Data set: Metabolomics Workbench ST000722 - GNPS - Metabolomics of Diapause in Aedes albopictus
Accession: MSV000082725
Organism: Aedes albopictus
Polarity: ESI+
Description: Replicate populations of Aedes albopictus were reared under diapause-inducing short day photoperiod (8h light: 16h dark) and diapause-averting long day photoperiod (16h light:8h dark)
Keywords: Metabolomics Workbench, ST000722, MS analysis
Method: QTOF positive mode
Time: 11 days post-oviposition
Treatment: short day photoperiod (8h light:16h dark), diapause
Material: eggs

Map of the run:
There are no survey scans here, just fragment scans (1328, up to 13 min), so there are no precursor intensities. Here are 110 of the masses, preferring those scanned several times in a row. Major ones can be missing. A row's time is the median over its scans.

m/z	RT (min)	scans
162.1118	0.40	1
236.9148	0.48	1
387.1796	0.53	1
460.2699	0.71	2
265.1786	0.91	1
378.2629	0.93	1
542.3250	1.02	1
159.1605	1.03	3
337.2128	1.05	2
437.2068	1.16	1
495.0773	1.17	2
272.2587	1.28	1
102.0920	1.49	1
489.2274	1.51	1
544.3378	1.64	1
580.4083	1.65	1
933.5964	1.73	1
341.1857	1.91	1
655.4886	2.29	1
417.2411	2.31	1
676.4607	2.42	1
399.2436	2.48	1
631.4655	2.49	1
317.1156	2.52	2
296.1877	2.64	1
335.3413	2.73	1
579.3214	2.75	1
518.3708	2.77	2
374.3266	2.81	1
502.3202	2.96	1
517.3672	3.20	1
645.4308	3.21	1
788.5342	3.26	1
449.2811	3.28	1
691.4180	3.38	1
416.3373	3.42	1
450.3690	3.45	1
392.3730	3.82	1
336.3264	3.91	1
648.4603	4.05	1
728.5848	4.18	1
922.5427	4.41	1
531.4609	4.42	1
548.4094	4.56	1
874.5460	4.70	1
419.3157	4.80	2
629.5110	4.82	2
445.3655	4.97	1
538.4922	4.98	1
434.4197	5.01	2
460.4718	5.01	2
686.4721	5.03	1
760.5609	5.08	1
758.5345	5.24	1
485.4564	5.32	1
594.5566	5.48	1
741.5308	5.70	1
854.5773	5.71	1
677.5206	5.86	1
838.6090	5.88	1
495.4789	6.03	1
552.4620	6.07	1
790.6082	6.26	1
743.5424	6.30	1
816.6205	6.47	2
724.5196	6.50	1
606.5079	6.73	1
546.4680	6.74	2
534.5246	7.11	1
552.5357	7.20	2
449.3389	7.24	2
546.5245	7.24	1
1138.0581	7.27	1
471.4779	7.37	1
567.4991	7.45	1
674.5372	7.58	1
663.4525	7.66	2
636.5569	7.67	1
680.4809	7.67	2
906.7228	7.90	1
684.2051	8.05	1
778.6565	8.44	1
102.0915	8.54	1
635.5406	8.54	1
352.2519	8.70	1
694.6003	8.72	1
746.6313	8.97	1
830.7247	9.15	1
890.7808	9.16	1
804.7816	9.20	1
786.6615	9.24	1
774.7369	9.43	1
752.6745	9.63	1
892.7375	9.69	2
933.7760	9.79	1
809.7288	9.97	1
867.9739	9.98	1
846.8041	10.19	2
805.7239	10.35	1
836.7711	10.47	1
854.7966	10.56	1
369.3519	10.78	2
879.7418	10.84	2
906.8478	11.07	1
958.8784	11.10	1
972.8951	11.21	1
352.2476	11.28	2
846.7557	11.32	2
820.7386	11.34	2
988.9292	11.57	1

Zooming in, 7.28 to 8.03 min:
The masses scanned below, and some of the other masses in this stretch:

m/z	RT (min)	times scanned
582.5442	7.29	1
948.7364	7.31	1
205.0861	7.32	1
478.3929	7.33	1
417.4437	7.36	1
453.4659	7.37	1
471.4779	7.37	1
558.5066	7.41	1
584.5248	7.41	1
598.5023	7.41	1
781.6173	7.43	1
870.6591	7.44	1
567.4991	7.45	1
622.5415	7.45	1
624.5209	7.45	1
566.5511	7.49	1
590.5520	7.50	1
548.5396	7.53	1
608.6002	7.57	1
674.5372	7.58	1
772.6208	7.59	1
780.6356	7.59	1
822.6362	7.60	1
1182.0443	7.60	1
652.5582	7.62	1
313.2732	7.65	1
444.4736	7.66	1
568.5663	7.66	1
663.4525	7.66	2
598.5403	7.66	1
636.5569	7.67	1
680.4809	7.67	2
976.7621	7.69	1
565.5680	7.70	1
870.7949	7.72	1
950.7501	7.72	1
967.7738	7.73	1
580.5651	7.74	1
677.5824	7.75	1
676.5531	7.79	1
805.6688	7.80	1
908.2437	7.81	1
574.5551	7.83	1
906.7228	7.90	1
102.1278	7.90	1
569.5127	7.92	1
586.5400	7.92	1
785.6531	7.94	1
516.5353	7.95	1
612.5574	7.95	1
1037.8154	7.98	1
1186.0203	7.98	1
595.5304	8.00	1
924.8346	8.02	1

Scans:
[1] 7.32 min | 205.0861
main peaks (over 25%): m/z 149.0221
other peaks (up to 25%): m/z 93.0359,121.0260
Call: Likely Monobutyl phthalate, CCCCOC(=O)c1ccccc1C(=O)O or a close isomer (C12H14O4, [M+H-H2O]+). (p = 0.81). Likely class: Benzene and substituted derivatives.
Peak formulas, by exact mass: 149.0221 C8H5O3+
Possible structures for C12H14O4 [M+H-H2O]+ (probability): 39% Monobutyl phthalate, CCCCOC(=O)c1ccccc1C(=O)O | 61% none of these

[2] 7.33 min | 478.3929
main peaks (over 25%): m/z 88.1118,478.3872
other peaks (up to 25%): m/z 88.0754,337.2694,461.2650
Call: Tentative composition C29H52NO4+. This scan alone may not settle the call. (p = 0.63).
Peak formulas, by exact mass: 88.0754 C4H10NO+ | 88.1118 C5H14N+ | 478.3872 C29H52NO4+ (precursor)

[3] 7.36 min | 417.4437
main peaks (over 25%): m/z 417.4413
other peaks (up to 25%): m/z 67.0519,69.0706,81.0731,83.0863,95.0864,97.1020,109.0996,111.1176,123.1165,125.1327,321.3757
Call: Fragments with one fitting formula: 125.1327 C9H17+, 123.1165 C9H15+, 111.1176 C8H15+, 83.0863 C6H11+, 69.0706 C5H9+.

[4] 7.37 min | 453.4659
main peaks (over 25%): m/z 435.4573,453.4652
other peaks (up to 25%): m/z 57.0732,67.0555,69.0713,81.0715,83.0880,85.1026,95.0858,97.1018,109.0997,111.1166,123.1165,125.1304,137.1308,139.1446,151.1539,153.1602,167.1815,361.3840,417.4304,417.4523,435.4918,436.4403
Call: Likely formula C30H60O2 ([M+H]+, ion C30H61O2+). (p = 0.95). Likely class: Fatty Acyls.
Peak formulas, by exact mass: 95.0858 C7H11+ | 97.1018 C7H13+ | 111.1166 C8H15+ | 123.1165 C9H15+ | 435.4573 C30H59O+ | 453.4652 C30H61O2+ (precursor)
Possible structures for C30H60O2 [M+H]+ (probability): 20% FA 30:0, CCCCCCCCCCCCCCCCCCCCCCCCCCCCCC(=O)O | 5% 30-hydroxytriacontan-2-one, CC(=O)CCCCCCCCCCCCCCCCCCCCCCCCCCCCO | 3% CCCCCCCCCCCCCCCCCCCC(=O)CCCCCCCCCCO (in silico) | 72% none of these

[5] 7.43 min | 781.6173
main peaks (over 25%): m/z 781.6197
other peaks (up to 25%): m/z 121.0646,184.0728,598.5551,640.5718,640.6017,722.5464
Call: Likely formula C43H87N2O6P ([M+Na]+, ion C43H87N2NaO6P+). (p = 0.90). Likely class: Sphingolipids.
Peak formulas, by exact mass: 121.0646 C8H9O+ | 640.5718 C37H80NNaO3P+ | 722.5464 C40H78NNaO6P+ | 781.6197 C43H87N2NaO6P+ (precursor)

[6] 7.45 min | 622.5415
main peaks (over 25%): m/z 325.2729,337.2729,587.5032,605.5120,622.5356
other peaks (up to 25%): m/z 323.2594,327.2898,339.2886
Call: DG 17:1_18:2, C38H68O5, [M+NH4]+; diacylglycerol by its class-specific fragments. Double-bond positions are not determined.
Peak formulas, by exact mass: 325.2729 C20H37O3+ | 327.2898 C20H39O3+ | 337.2729 C21H37O3+ | 339.2886 C21H39O3+ | 587.5032 C38H67O4+ | 605.5120 C38H69O5+ | 622.5356 C38H72NO5+ (precursor)

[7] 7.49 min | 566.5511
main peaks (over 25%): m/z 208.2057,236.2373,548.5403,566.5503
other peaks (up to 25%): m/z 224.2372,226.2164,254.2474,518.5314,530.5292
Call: Likely formula C36H71NO3 ([M+H]+, ion C36H72NO3+). (p = 0.94). Likely class: Sphingolipids.
Peak formulas, by exact mass: 208.2057 C14H26N+ | 224.2372 C15H30N+ | 226.2164 C14H28NO+ | 236.2373 C16H30N+ | 254.2474 C16H32NO+ | 518.5314 C35H68NO+ | 530.5292 C36H68NO+ | 548.5403 C36H70NO2+ | 566.5503 C36H72NO3+ (precursor)

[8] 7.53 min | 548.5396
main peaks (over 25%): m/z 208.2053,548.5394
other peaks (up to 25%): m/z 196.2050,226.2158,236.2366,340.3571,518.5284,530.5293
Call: Elutes with scan 7, and together they fit one molecule, C36H71NO3, as [M+H]+ there and [M+H-H2O]+ here. So this ion is probably C36H70NO2+.
Peak formulas, by exact mass: 196.2050 C13H26N+ | 208.2053 C14H26N+ | 226.2158 C14H28NO+ | 236.2366 C16H30N+ | 340.3571 C22H46NO+ | 518.5284 C35H68NO+ | 530.5293 C36H68NO+ | 548.5394 C36H70NO2+ (precursor)

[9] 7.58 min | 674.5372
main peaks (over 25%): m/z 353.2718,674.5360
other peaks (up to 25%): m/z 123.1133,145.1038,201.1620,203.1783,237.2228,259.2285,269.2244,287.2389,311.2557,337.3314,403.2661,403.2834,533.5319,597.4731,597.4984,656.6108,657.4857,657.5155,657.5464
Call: Tentative composition C41H72NO6+. (p = 0.66).
Peak formulas, by exact mass: 203.1783 C15H23+ | 259.2285 C18H29N+• | 269.2244 C20H29+ | 311.2557 C19H35O3+ | 353.2718 C24H35NO+• | 403.2834 C25H39O4+ | 597.4731 C38H63NO4+• | 674.5360 C41H72NO6+ (precursor)

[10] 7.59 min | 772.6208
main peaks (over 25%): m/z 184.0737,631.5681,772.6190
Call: Level 3: PC O-36:2 | C44H86NO7P | [M+H]+. Sum composition; the individual chains are not resolved.
Peak formulas, by exact mass: 184.0737 C5H15NO4P+ | 631.5681 C41H75O4+ | 772.6190 C44H87NO7P+ (precursor)

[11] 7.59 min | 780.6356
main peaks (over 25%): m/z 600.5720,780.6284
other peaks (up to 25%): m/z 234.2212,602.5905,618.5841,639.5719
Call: Likely formula C46H85NO8 ([M+H]+, ion C46H86NO8+). (p = 0.92).
Peak formulas, by exact mass: 234.2212 C16H28N+ | 600.5720 C40H74NO2+ | 618.5841 C40H76NO3+ | 639.5719 C43H75O3+ | 780.6284 C46H86NO8+ (precursor)

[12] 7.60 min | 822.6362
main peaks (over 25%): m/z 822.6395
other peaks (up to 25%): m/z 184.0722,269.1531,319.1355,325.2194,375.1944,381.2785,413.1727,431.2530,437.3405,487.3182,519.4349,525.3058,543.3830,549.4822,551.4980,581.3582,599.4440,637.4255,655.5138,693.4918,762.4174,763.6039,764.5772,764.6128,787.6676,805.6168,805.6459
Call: Tentatively the lipid PC O-40:5 (C48H88NO7P, [M+H]+). Another ion of the same compound would help confirm this. (p = 0.63).
Peak formulas, by exact mass: 184.0722 C5H15NO4P+ | 269.1531 C18H21O2+ | 381.2785 C26H37O2+ | 431.2530 C22H40O6P+ | 487.3182 C26H48O6P+ | 543.3830 C30H56O6P+ | 581.3582 C32H54O7P+ | 599.4440 C34H64O6P+ | 637.4255 C36H62O7P+ | 822.6395 C48H89NO7P+ (precursor)

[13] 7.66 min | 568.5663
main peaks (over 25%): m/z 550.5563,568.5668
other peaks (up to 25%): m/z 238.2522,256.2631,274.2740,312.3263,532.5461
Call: Likely formula C36H73NO3 ([M+H]+, ion C36H74NO3+). (p = 1.00). Likely class: Sphingolipids.
Peak formulas, by exact mass: 238.2522 C16H32N+ | 256.2631 C16H34NO+ | 274.2740 C16H36NO2+ | 312.3263 C20H42NO+ | 532.5461 C36H70NO+ | 550.5563 C36H72NO2+ | 568.5668 C36H74NO3+ (precursor)

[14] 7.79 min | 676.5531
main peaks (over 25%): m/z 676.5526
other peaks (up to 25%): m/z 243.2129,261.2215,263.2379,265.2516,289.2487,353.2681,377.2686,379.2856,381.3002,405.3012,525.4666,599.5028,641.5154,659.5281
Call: Tentative composition C41H74NO6+.
Peak formulas, by exact mass: 261.2215 C18H29O+ | 263.2379 C18H31O+ | 265.2516 C18H33O+ | 353.2681 C21H37O4+ | 377.2686 C23H37O4+ | 379.2856 C23H39O4+ | 381.3002 C23H41O4+ | 405.3012 C25H41O4+ | 525.4666 C36H61O2+ | 599.5028 C39H67O4+ | 641.5154 C41H69O5+ | 676.5526 C41H74NO6+ (precursor)

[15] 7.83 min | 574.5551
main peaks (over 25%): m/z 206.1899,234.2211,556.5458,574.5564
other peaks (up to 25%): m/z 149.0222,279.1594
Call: Ion formula C38H72NO2+; adduct and structure open. (p = 0.95).
Peak formulas, by exact mass: 206.1899 C14H24N+ | 234.2211 C16H28N+ | 556.5458 C38H70NO+ | 574.5564 C38H72NO2+ (precursor)

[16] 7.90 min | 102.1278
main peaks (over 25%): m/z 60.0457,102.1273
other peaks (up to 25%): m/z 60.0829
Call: Tentative composition C6H16N+.

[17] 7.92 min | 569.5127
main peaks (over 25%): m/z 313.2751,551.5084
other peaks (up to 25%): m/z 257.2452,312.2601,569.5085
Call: Tentative composition C35H69O5+. Another ion of the same compound would help confirm this.

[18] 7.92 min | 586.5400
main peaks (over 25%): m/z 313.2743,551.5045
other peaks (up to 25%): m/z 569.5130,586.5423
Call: [M+NH4]+ of DG 16:0_16:0, C35H68O5 (rule-based lipid annotation). The spectrum gives chain length, not branching or attachment site.
Peak formulas, by exact mass: 313.2743 C19H37O3+ | 551.5045 C35H67O4+ | 569.5130 C35H69O5+ | 586.5423 C35H72NO5+ (precursor)

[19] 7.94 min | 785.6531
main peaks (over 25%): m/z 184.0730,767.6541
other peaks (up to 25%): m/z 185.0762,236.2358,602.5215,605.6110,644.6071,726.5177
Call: Level 3: SM 40:2;O2 | C45H89N2O6P | [M+H]+.
Peak formulas, by exact mass: 184.0730 C5H15NO4P+ | 236.2358 C16H30N+ | 644.6071 C39H83NO3P+

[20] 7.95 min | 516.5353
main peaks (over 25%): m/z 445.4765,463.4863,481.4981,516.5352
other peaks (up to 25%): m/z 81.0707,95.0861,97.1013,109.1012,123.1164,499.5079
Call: Likely formula C32H66O3 ([M+NH4]+, ion C32H70NO3+). (p = 0.93).
Peak formulas, by exact mass: 81.0707 C6H9+ | 95.0861 C7H11+ | 97.1013 C7H13+ | 109.1012 C8H13+ | 123.1164 C9H15+ | 445.4765 C32H61+ | 463.4863 C32H63O+ | 481.4981 C32H65O2+ | 499.5079 C32H67O3+ | 516.5352 C32H70NO3+ (precursor)

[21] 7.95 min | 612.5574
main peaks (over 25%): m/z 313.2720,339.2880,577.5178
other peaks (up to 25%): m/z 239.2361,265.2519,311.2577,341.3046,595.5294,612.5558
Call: diacylglycerol; DG 16:0_18:1; C37H70O5; [M+NH4]+.
Peak formulas, by exact mass: 239.2361 C16H31O+ | 265.2519 C18H33O+ | 311.2577 C19H35O3+ | 313.2720 C19H37O3+ | 339.2880 C21H39O3+ | 341.3046 C21H41O3+ | 577.5178 C37H69O4+ | 595.5294 C37H71O5+ | 612.5558 C37H74NO5+ (precursor)

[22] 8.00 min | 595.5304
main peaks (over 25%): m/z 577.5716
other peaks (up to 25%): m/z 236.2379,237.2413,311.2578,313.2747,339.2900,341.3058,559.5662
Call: Elutes with scan 21, and together they fit one molecule, C37H70O5, as [M+NH4]+ there and [M+H]+ here. The ion is then C37H71O5+.

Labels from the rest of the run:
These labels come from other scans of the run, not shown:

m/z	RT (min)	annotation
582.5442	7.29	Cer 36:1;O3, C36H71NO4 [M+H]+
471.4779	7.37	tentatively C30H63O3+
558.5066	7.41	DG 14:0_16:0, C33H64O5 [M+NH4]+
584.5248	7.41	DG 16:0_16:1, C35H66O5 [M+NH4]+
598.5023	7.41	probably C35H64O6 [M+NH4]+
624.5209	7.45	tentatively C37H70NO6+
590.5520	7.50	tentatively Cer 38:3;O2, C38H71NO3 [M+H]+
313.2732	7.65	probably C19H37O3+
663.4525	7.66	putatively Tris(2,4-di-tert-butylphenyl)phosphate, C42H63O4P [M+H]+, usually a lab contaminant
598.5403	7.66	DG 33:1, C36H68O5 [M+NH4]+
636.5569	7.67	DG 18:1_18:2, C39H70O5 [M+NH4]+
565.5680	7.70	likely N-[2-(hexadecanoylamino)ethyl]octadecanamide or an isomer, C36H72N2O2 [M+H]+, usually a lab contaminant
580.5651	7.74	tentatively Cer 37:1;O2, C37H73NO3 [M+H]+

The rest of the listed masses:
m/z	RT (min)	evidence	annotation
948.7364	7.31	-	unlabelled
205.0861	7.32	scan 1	likely Monobutyl phthalate or an isomer, C12H14O4 [M+H-H2O]+, usually a lab contaminant
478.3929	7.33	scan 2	tentatively C29H52NO4+
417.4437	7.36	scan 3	unlabelled
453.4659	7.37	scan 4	probably C30H60O2 [M+H]+
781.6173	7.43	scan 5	probably C43H87N2O6P [M+Na]+
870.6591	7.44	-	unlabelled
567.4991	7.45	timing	probably [M+H]+ of the molecule that gives 584.5248 (DG 16:0_16:1)
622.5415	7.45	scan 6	DG 17:1_18:2, C38H68O5 [M+NH4]+
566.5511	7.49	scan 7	probably C36H71NO3 [M+H]+
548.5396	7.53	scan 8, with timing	probably [M+H-H2O]+ of the molecule that gives 566.5511 (C36H71NO3)
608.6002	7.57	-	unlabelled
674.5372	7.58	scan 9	tentatively C41H72NO6+
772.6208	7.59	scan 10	PC O-36:2, C44H86NO7P [M+H]+
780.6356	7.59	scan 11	probably C46H85NO8 [M+H]+
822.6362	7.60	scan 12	tentatively PC O-40:5, C48H88NO7P [M+H]+
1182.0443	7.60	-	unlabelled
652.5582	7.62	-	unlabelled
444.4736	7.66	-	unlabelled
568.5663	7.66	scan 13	probably C36H73NO3 [M+H]+
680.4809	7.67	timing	probably [M+NH4]+ of the molecule that gives 663.4525 (putatively Tris(2,4-di-tert-butylphenyl)phosphate), usually a lab contaminant
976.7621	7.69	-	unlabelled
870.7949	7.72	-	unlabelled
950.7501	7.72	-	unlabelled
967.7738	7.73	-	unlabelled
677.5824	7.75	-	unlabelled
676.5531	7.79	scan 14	tentatively C41H74NO6+
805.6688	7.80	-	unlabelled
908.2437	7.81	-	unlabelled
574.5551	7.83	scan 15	C38H72NO2+
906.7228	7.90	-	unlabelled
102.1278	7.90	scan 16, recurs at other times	tentatively C6H16N+ (perhaps background, or a peak's tail)
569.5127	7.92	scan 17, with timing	probably [M+H]+ of the molecule that gives 586.5400 (DG 16:0_16:0)
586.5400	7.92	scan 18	DG 16:0_16:0, C35H68O5 [M+NH4]+
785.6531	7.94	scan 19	SM 40:2;O2, C45H89N2O6P [M+H]+
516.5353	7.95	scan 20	probably C32H66O3 [M+NH4]+
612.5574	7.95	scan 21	DG 16:0_18:1, C37H70O5 [M+NH4]+
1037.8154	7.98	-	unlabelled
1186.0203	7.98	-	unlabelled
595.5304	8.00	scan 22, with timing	probably [M+H]+ of the molecule that gives 612.5574 (DG 16:0_18:1)
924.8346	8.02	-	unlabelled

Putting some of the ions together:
- At 7.41 min, 2 masses probably come from one molecule, DG 16:0_16:1 (C35H66O5): 584.5248 [M+NH4]+ and 567.4991 [M+H]+.
- At 7.49 min, 2 masses probably come from one molecule, C36H71NO3: 566.5511 [M+H]+ and 548.5396 [M+H-H2O]+.
- At 7.66 min, 2 masses probably come from one molecule, putatively Tris(2,4-di-tert-butylphenyl)phosphate (C42H63O4P), usually a lab contaminant: 663.4525 [M+H]+ and 680.4809 [M+NH4]+.
- At 7.92 min, 2 masses probably come from one molecule, DG 16:0_16:0 (C35H68O5): 586.5400 [M+NH4]+ and 569.5127 [M+H]+.
- At 7.95 min, 2 masses probably come from one molecule, DG 16:0_18:1 (C37H70O5): 612.5574 [M+NH4]+ and 595.5304 [M+H]+.